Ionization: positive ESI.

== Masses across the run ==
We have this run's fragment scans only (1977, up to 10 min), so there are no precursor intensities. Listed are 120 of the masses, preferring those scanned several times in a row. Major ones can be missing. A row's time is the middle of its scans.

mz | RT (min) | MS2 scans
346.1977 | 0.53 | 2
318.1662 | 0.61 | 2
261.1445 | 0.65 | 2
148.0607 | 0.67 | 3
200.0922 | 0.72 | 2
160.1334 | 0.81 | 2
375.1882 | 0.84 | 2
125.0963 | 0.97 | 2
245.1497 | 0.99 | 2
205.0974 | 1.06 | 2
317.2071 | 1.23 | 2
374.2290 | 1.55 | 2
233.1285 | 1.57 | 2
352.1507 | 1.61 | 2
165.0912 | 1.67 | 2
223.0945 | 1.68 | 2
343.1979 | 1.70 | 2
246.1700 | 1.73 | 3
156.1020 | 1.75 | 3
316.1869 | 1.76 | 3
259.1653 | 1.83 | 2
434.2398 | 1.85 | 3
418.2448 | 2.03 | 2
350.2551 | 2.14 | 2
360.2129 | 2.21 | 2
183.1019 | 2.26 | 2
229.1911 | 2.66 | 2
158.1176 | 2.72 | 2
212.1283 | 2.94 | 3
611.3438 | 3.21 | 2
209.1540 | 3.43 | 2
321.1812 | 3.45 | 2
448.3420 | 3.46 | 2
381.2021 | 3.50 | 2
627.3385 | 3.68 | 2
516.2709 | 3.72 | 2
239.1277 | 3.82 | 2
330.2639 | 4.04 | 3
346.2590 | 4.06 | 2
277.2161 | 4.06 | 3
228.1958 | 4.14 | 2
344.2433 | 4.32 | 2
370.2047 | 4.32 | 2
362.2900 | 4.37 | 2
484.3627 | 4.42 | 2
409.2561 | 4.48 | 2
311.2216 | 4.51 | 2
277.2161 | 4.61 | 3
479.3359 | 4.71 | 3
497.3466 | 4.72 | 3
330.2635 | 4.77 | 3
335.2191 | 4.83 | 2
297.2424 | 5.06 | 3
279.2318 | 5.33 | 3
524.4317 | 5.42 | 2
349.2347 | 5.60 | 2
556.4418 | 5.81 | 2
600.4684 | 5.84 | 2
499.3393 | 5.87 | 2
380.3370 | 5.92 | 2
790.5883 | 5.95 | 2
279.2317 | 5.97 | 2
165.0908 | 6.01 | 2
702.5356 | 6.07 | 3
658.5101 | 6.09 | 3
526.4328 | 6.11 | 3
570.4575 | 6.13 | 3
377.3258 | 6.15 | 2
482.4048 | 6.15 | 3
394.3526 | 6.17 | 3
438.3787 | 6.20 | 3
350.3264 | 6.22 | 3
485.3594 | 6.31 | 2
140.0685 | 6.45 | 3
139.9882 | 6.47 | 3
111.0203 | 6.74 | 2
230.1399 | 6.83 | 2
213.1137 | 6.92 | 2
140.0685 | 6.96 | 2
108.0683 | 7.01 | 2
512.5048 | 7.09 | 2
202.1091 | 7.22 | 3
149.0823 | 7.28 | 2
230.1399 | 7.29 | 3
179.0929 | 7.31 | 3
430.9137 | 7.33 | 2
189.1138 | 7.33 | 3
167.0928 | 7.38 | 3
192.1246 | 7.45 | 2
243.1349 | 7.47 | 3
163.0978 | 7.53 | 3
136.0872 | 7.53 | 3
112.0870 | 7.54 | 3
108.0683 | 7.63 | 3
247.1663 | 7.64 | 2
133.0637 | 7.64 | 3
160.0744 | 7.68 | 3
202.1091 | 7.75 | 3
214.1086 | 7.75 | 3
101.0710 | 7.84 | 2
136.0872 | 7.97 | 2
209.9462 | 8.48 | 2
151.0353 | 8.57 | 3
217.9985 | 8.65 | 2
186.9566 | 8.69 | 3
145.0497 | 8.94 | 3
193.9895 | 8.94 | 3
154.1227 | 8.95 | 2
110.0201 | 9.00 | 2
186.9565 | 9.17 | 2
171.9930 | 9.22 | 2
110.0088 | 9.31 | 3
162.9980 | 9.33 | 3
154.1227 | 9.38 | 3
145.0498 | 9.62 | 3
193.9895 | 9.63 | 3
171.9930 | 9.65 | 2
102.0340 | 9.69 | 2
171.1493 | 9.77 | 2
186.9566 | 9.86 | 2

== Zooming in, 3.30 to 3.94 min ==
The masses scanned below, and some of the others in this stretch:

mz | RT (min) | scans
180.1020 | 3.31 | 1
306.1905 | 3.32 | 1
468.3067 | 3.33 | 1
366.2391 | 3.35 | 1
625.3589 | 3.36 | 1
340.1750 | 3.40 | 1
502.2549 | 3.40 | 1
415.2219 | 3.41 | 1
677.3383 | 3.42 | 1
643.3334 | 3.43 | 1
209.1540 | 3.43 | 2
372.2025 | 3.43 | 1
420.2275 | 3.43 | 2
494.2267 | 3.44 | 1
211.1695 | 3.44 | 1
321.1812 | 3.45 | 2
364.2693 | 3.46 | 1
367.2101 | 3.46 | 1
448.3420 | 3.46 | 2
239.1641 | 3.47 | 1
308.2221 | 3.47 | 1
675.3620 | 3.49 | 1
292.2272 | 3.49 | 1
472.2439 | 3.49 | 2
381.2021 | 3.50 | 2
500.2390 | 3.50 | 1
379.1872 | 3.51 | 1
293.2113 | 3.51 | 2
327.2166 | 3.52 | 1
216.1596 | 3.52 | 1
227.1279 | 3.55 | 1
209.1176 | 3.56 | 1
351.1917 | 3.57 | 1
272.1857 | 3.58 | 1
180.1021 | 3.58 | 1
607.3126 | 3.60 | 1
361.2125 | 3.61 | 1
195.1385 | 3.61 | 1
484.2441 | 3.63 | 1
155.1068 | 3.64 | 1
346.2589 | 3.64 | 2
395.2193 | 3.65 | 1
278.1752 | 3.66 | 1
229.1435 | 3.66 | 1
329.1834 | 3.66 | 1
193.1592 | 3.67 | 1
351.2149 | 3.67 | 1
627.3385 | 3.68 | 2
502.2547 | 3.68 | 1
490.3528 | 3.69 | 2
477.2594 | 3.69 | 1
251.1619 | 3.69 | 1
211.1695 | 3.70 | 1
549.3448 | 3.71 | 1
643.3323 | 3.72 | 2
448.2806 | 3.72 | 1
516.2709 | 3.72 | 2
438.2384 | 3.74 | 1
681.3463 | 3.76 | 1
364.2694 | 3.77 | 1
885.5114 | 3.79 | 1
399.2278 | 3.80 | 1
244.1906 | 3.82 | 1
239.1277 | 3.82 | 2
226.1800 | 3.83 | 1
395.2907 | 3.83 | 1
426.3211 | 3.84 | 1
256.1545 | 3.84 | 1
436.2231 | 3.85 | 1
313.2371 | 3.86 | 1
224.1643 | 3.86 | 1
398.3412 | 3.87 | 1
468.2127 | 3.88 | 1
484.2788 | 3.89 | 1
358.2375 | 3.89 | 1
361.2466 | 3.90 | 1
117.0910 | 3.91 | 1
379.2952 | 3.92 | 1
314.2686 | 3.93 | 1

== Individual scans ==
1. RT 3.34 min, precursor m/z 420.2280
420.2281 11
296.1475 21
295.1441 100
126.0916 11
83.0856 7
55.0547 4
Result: Ion C25H30N3O3+, likely [M+H]+ of C25H29N3O3; structure open. (p = 0.70).
Peaks:
  m/z 420.2281 C25H30N3O3+ precursor
  m/z 295.1441 C18H19N2O2+
  m/z 126.0916 C7H12NO+
  m/z 83.0856 C6H11+
  m/z 55.0547 C4H7+

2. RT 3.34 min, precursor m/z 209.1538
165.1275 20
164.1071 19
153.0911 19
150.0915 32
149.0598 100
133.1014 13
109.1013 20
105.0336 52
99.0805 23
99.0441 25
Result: Ion C13H21O2+, likely [M+H]+ of C13H20O2; structure open. (p = 0.89).
Peaks:
  m/z 165.1275 C11H17O+
  m/z 153.0911 C9H13O2+
  m/z 133.1014 C10H13+
  m/z 109.1013 C8H13+
  m/z 105.0336 C7H5O+
  m/z 99.0805 C6H11O+
  m/z 99.0441 C5H7O2+

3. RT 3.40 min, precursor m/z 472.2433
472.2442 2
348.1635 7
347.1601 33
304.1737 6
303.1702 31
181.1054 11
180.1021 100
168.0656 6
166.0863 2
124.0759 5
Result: Tentative composition C25H34N3O6+. A better scan would help confirm this. (p = 0.77).
Peaks:
  m/z 472.2442 C25H34N3O6+ precursor
  m/z 347.1601 C18H23N2O5+
  m/z 303.1702 C17H23N2O3+
  m/z 180.1021 C10H14NO2+
  m/z 168.0656 C8H10NO3+
  m/z 124.0759 C7H10NO+

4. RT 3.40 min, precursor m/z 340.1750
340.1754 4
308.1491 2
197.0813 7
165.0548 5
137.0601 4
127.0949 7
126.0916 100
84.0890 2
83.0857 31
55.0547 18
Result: Tentative composition C17H26NO6+. (p = 0.86).
Peaks:
  m/z 340.1754 C17H26NO6+ precursor
  m/z 197.0813 C10H13O4+
  m/z 165.0548 C9H9O3+
  m/z 137.0601 C8H9O2+
  m/z 126.0916 C7H12NO+
  m/z 83.0857 C6H11+
  m/z 55.0547 C4H7+

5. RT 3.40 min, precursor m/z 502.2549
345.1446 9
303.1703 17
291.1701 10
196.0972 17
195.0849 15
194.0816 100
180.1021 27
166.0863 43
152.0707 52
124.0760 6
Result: Formula candidates: C26H36N3O7+ 0.72. If right, neutral C26H35N3O7, [M+H]+. Under C26H36N3O7+: fragments: 345.1446 C18H21N2O5+, 303.1703 C17H23N2O3+, 291.1701 C16H23N2O3+, 196.0972 C10H14NO3+, 194.0816 C10H12NO3+, 180.1021 C10H14NO2+, 166.0863 C9H12NO2+, 152.0707 C8H10NO2+, 124.0760 C7H10NO+.

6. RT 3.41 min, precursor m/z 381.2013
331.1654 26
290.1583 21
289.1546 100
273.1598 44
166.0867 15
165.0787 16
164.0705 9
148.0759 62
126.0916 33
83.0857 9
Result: Likely metal adduct ion. (p = 0.58)

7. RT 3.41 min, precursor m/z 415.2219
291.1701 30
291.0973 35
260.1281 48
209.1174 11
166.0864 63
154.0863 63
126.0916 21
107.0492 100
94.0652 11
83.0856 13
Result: Ion C23H31N2O5+, likely [M+H]+ of C23H30N2O5; structure open. (p = 0.80).
Peaks:
  m/z 291.1701 C16H23N2O3+
  m/z 291.0973 C14H15N2O5+
  m/z 260.1281 C15H18NO3+
  m/z 209.1174 C12H17O3+
  m/z 166.0864 C9H12NO2+
  m/z 154.0863 C8H12NO2+
  m/z 126.0916 C7H12NO+
  m/z 107.0492 C7H7O+
  m/z 94.0652 C6H8N+
  m/z 83.0856 C6H11+

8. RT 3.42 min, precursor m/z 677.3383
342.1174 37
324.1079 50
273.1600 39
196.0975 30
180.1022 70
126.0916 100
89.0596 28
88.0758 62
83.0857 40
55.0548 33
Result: Low-mass fragments fit 126.0916 C7H12NO+, 89.0596 C4H9O2+, 88.0758 C4H10NO+, 83.0857 C6H11+, 55.0548 C4H7+. Possible markers: 89.0596 (polyethylene glycol unit).

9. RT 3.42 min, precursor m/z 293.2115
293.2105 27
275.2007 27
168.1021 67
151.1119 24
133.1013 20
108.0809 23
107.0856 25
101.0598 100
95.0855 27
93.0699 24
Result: Ion C18H29O3+, likely [M+H]+ of C18H28O3; structure open. (p = 0.74).
Peaks:
  m/z 293.2105 C18H29O3+ precursor
  m/z 275.2007 C18H27O2+
  m/z 151.1119 C10H15O+
  m/z 133.1013 C10H13+
  m/z 107.0856 C8H11+
  m/z 101.0598 C5H9O2+
  m/z 95.0855 C7H11+
  m/z 93.0699 C7H9+

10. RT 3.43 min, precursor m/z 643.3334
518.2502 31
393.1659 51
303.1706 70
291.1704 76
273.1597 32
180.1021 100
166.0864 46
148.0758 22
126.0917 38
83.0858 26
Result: Ion C33H47N4O9+, likely [M+H]+ of C33H46N4O9; structure open. A better scan would help confirm this. (p = 0.74).
Peaks:
  m/z 518.2502 C26H36N3O8+
  m/z 393.1659 C19H25N2O7+
  m/z 303.1706 C17H23N2O3+
  m/z 291.1704 C16H23N2O3+
  m/z 273.1597 C16H21N2O2+
  m/z 180.1021 C10H14NO2+
  m/z 166.0864 C9H12NO2+
  m/z 148.0758 C9H10NO+
  m/z 126.0917 C7H12NO+
  m/z 83.0858 C6H11+

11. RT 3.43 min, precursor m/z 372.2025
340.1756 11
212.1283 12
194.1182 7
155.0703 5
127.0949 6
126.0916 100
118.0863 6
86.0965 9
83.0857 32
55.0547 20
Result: Formula candidates: C18H30NO7+ 0.38. Neutral losses: CH4O to 340.1756. Low-mass fragments fit 155.0703 C8H11O3+, 126.0916 C7H12NO+, 118.0863 C5H12NO2+, 86.0965 C5H12N+, 83.0857 C6H11+, 55.0547 C4H7+.

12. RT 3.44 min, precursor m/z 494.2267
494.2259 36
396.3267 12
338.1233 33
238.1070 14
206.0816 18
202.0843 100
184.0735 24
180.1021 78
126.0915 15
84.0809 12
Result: Low-mass fragments fit 126.0915 C7H12NO+, 84.0809 C5H10N+.

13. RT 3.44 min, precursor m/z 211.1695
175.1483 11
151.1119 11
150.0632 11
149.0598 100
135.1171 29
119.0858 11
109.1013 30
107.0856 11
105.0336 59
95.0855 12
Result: Ion C13H23O2+, likely [M+H]+ of C13H22O2; structure open.

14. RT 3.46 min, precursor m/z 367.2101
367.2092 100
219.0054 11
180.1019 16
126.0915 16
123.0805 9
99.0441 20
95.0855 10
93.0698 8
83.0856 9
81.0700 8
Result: Low-mass fragments fit 126.0915 C7H12NO+, 123.0805 C8H11O+, 99.0441 C5H7O2+, 95.0855 C7H11+, 93.0698 C7H9+, 83.0856 C6H11+, 81.0700 C6H9+.

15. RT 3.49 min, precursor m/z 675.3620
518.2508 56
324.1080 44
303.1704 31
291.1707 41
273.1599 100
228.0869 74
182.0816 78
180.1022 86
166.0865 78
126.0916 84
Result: Formula candidates: C37H52N2NaO8+ 0.10. Low-mass fragments fit 166.0865 C9H12NO2+, 126.0916 C7H12NO+.

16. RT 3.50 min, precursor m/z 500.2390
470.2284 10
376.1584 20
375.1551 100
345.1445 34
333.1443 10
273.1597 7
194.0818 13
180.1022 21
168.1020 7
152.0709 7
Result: Formula candidates: C26H34N3O7+ 0.53. If right, neutral C26H33N3O7, [M+H]+. Under C26H34N3O7+: fragment formulas: 470.2284 C25H32N3O6+, 375.1551 C19H23N2O6+, 345.1445 C18H21N2O5+, 333.1443 C17H21N2O5+, 273.1597 C16H21N2O2+, 194.0818 C10H12NO3+, 180.1022 C10H14NO2+, 168.1020 C9H14NO2+, 152.0709 C8H10NO2+. Neutral losses: CH2O to 470.2284.

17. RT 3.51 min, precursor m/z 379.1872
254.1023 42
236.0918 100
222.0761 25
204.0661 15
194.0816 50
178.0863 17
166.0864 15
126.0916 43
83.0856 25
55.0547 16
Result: Tentative composition C19H27N2O6+. (p = 0.62).
Peaks:
  m/z 254.1023 C12H16NO5+
  m/z 236.0918 C12H14NO4+
  m/z 222.0761 C11H12NO4+
  m/z 204.0661 C11H10NO3+
  m/z 194.0816 C10H12NO3+
  m/z 178.0863 C10H12NO2+
  m/z 166.0864 C9H12NO2+
  m/z 126.0916 C7H12NO+
  m/z 83.0856 C6H11+
  m/z 55.0547 C4H7+

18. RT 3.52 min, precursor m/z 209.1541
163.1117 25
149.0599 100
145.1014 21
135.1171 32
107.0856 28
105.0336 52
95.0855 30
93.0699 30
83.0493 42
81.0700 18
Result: Ion C13H21O2+, likely [M+H]+ of C13H20O2; structure open. (p = 0.83).
Possible structures for C13H20O2 [M+H]+ (probability):
  CC(=O)C=CC12OC1(C)CCCC2(C)C 0.12
  CC1=CC(=O)CC(C)(C)C1C=CC(C)O 0.06
  something else 0.82
Peaks:
  m/z 163.1117 C11H15O+
  m/z 145.1014 C11H13+
  m/z 135.1171 C10H15+
  m/z 107.0856 C8H11+
  m/z 105.0336 C7H5O+
  m/z 95.0855 C7H11+
  m/z 93.0699 C7H9+
  m/z 83.0493 C5H7O+
  m/z 81.0700 C6H9+

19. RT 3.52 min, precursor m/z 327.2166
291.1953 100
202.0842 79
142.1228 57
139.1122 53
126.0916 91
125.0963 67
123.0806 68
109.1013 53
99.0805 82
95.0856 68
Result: Neutral losses: 2 H2O to 291.1953. Low-mass fragments fit 142.1228 C8H16NO+, 139.1122 C9H15O+, 126.0916 C7H12NO+, 125.0963 C8H13O+, 123.0806 C8H11O+, 109.1013 C8H13+, 99.0805 C6H11O+, 95.0856 C7H11+.

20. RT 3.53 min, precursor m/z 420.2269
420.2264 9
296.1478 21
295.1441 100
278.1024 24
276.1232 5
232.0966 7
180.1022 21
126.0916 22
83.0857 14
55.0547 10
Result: Tentative composition C25H30N3O3+. (p = 0.71).
Peaks:
  m/z 420.2264 C25H30N3O3+ precursor
  m/z 295.1441 C18H19N2O2+
  m/z 232.0966 C13H14NO3+
  m/z 180.1022 C10H14NO2+
  m/z 126.0916 C7H12NO+
  m/z 83.0857 C6H11+
  m/z 55.0547 C4H7+

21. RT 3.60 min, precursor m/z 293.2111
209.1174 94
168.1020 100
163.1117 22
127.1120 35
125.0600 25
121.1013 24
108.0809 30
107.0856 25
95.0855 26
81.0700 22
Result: Ion C18H29O3+, likely [M+H]+ of C18H28O3; structure open. (p = 0.76).
Peaks:
  m/z 209.1174 C12H17O3+
  m/z 163.1117 C11H15O+
  m/z 127.1120 C8H15O+
  m/z 125.0600 C7H9O2+
  m/z 121.1013 C9H13+
  m/z 107.0856 C8H11+
  m/z 95.0855 C7H11+
  m/z 81.0700 C6H9+

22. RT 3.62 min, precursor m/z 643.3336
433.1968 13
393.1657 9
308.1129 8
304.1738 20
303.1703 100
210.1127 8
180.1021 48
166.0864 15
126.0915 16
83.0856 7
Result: Ion C33H47N4O9+, likely [M+H]+ of C33H46N4O9; structure open. A better scan would help confirm this. (p = 0.76).
Peaks:
  m/z 433.1968 C22H29N2O7+
  m/z 393.1657 C19H25N2O7+
  m/z 308.1129 C15H18NO6+
  m/z 303.1703 C17H23N2O3+
  m/z 210.1127 C11H16NO3+
  m/z 180.1021 C10H14NO2+
  m/z 166.0864 C9H12NO2+
  m/z 126.0915 C7H12NO+
  m/z 83.0856 C6H11+

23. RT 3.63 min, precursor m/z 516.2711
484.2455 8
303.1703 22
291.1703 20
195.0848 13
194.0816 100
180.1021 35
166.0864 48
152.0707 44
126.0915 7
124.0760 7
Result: Formula candidates: C27H38N3O7+ 0.09. Low-mass fragments fit 166.0864 C9H12NO2+, 152.0707 C8H10NO2+, 126.0915 C7H12NO+, 124.0760 C7H10NO+.

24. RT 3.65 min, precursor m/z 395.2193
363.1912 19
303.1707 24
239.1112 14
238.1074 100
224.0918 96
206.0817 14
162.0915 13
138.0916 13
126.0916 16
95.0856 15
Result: Low-mass fragments fit 138.0916 C8H12NO+, 126.0916 C7H12NO+, 95.0856 C7H11+.

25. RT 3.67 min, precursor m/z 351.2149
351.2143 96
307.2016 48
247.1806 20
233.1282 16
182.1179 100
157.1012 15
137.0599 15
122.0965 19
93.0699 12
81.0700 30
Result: Tentative composition C18H32NaO5+. This ion alone may not settle the call.

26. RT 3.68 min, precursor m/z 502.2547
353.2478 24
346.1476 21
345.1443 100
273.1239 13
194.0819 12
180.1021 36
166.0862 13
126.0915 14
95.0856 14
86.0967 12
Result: Tentative composition C26H36N3O7+. (p = 0.53).
Possible structures for C26H35N3O7 [M+H]+ (probability):
  CC1=CC(O)CC(=O)Cc2nc(co2)C(=O)NC(C)C(=O)OC(C(C)C)C(C)C=CC(=O)NCC=C1 0.15
  something else 0.85
Peaks:
  m/z 353.2478 C24H33O2+
  m/z 345.1443 C18H21N2O5+
  m/z 273.1239 C15H17N2O3+
  m/z 194.0819 C10H12NO3+
  m/z 180.1021 C10H14NO2+
  m/z 166.0862 C9H12NO2+
  m/z 126.0915 C7H12NO+
  m/z 95.0856 C7H11+
  m/z 86.0967 C5H12N+

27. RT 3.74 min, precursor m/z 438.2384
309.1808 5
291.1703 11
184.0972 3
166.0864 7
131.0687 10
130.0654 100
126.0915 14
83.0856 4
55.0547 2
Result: Ion C25H32N3O4+, likely [M+H]+ of C25H31N3O4; structure open. (p = 0.75).
Peaks:
  m/z 309.1808 C16H25N2O4+
  m/z 291.1703 C16H23N2O3+
  m/z 166.0864 C9H12NO2+
  m/z 130.0654 C9H8N+
  m/z 126.0915 C7H12NO+
  m/z 83.0856 C6H11+

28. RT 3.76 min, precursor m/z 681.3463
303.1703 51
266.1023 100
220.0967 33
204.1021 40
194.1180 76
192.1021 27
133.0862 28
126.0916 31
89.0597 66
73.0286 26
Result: Low-mass fragments fit 133.0862 C6H13O3+, 126.0916 C7H12NO+, 89.0597 C4H9O2+, 73.0286 C3H5O2+. Possible markers: 133.0862 (polyethylene glycol unit), 89.0597 (polyethylene glycol unit).

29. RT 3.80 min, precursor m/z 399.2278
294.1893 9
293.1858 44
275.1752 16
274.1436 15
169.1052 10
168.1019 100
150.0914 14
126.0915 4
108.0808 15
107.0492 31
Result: Ion C23H31N2O4+, likely [M+H]+ of C23H30N2O4; structure open. (p = 0.85).
Peaks:
  m/z 293.1858 C16H25N2O3+
  m/z 275.1752 C16H23N2O2+
  m/z 274.1436 C16H20NO3+
  m/z 168.1019 C9H14NO2+
  m/z 150.0914 C9H12NO+
  m/z 126.0915 C7H12NO+
  m/z 108.0808 C7H10N+
  m/z 107.0492 C7H7O+

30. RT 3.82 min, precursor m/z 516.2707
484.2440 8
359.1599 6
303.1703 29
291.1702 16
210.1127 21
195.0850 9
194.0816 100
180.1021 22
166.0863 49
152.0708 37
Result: Formula candidates: C27H38N3O7+ 0.22. Low-mass fragments fit 152.0708 C8H10NO2+.

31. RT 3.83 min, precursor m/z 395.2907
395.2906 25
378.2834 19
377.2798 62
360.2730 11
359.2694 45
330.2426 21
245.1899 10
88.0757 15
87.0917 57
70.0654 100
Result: Ion C22H39N2O4+, likely [M+H]+ of C22H38N2O4; structure open. (p = 0.84).
Peaks:
  m/z 395.2906 C22H39N2O4+ precursor
  m/z 377.2798 C22H37N2O3+
  m/z 359.2694 C22H35N2O2+
  m/z 330.2426 C21H32NO2+
  m/z 245.1899 C17H25O+
  m/z 88.0757 C4H10NO+
  m/z 87.0917 C4H11N2+
  m/z 70.0654 C4H8N+

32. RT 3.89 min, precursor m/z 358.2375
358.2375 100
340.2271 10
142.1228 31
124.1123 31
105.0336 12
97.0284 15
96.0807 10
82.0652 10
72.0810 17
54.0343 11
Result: [M+H]+, C22H31NO3, CCN(CC)CC#CCOC(=O)C(O)(c1ccccc1)C1CCCCC1, oxybutynin [level 2].
Peaks:
  m/z 358.2375 C22H32NO3+ precursor
  m/z 340.2271 C22H30NO2+
  m/z 142.1228 C8H16NO+ from *OCC#CCN(CC)CC
  m/z 124.1123 C8H14N+ from *CC#CCN(CC)CC
  m/z 105.0336 C7H5O+
  m/z 97.0284 C5H5O2+
  m/z 96.0807 C6H10N+
  m/z 82.0652 C5H8N+
  m/z 72.0810 C4H10N+ from *N(CC)CC
  m/z 54.0343 C3H4N+

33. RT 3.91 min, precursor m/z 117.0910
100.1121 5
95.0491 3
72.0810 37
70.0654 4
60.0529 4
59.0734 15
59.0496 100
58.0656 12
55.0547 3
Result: Composition C6H13O2+; not identified further. (p = 1.00).
Peaks:
  m/z 59.0496 C3H7O+

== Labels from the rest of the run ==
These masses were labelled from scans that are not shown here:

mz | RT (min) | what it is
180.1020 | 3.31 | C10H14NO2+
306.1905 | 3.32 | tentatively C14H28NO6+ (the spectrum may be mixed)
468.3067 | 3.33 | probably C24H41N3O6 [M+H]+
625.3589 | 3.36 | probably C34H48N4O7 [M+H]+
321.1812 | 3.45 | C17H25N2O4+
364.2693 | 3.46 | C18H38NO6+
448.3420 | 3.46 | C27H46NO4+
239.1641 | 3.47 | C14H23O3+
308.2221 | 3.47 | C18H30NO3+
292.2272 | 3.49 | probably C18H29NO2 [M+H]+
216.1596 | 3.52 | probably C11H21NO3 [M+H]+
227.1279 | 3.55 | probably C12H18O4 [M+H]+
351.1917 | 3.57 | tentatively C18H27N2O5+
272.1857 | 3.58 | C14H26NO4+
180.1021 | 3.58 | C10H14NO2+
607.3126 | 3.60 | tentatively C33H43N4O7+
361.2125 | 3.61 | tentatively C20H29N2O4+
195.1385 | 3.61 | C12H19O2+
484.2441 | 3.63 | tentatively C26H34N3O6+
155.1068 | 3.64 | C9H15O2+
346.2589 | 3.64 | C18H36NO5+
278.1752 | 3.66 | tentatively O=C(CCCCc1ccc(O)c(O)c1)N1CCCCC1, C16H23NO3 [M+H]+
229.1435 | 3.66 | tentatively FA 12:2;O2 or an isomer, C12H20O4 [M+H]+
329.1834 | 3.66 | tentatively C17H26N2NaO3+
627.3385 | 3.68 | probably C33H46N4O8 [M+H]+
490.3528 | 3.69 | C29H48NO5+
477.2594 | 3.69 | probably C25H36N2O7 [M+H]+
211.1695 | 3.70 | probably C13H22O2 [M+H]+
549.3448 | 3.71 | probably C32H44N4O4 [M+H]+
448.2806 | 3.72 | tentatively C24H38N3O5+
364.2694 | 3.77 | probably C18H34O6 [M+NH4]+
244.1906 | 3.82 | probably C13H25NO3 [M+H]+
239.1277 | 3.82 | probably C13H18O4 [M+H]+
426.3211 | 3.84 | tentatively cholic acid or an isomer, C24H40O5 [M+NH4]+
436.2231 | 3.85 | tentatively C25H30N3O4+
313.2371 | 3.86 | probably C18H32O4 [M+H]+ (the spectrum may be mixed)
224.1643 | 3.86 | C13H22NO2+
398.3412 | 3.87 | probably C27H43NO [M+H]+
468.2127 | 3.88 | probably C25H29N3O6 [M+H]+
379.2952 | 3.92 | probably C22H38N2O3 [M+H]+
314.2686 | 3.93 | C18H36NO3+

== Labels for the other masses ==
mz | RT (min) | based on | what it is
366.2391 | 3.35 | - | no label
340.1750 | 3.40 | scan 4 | tentatively C17H26NO6+
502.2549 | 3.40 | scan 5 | no label
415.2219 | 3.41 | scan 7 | probably C23H30N2O5 [M+H]+
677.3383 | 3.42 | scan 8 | no label
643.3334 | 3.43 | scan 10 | probably C33H46N4O9 [M+H]+
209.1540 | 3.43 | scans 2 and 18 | probably C13H20O2 [M+H]+
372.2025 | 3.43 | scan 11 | no label
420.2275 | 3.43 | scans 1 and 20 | probably C25H29N3O3 [M+H]+
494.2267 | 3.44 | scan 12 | no label
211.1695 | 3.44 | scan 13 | probably C13H22O2 [M+H]+
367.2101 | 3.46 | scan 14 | no label
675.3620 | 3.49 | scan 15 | no label
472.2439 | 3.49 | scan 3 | tentatively C25H34N3O6+
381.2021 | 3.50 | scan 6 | probably a metal adduct ion
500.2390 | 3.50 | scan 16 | no label
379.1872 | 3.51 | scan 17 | tentatively C19H27N2O6+
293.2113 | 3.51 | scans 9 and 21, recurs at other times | probably C18H28O3 [M+H]+ (perhaps background, or a peak's tail)
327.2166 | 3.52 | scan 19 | no label
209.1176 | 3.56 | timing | probably [M+H-H2O]+ of the molecule that gives 227.1279 (C12H18O4)
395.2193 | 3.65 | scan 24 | no label
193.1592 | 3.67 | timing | probably [M+H-H2O]+ of the molecule that gives 211.1695 (C13H22O2)
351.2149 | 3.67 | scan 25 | tentatively C18H32NaO5+
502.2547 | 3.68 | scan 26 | tentatively C26H36N3O7+
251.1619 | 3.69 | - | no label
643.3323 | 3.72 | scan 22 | probably C33H46N4O9 [M+H]+
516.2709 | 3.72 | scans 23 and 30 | no label
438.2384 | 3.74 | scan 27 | probably C25H31N3O4 [M+H]+
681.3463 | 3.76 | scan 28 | no label
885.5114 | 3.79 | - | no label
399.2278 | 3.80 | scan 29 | probably C23H30N2O4 [M+H]+
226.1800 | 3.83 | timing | probably [M+H-H2O]+ of the molecule that gives 244.1906 (C13H25NO3)
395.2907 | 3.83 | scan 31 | probably C22H38N2O4 [M+H]+
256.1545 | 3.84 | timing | probably [M+NH4]+ of the molecule that gives 239.1277 (C13H18O4)
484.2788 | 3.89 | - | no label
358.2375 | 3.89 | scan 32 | putatively oxybutynin, C22H31NO3 [M+H]+
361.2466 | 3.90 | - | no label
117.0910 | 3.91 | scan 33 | C6H13O2+

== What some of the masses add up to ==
- At 3.55 min, 2 masses probably come from one molecule, C12H18O4: 227.1279 [M+H]+ and 209.1176 [M+H-H2O]+.
- At 3.70 min, 2 masses probably come from one molecule, C13H22O2: 211.1695 [M+H]+ and 193.1592 [M+H-H2O]+.
- At 3.82 min, 2 masses probably come from one molecule, C13H25NO3: 244.1906 [M+H]+ and 226.1800 [M+H-H2O]+.
- At 3.82 min, 2 masses probably come from one molecule, C13H18O4: 239.1277 [M+H]+ and 256.1545 [M+NH4]+.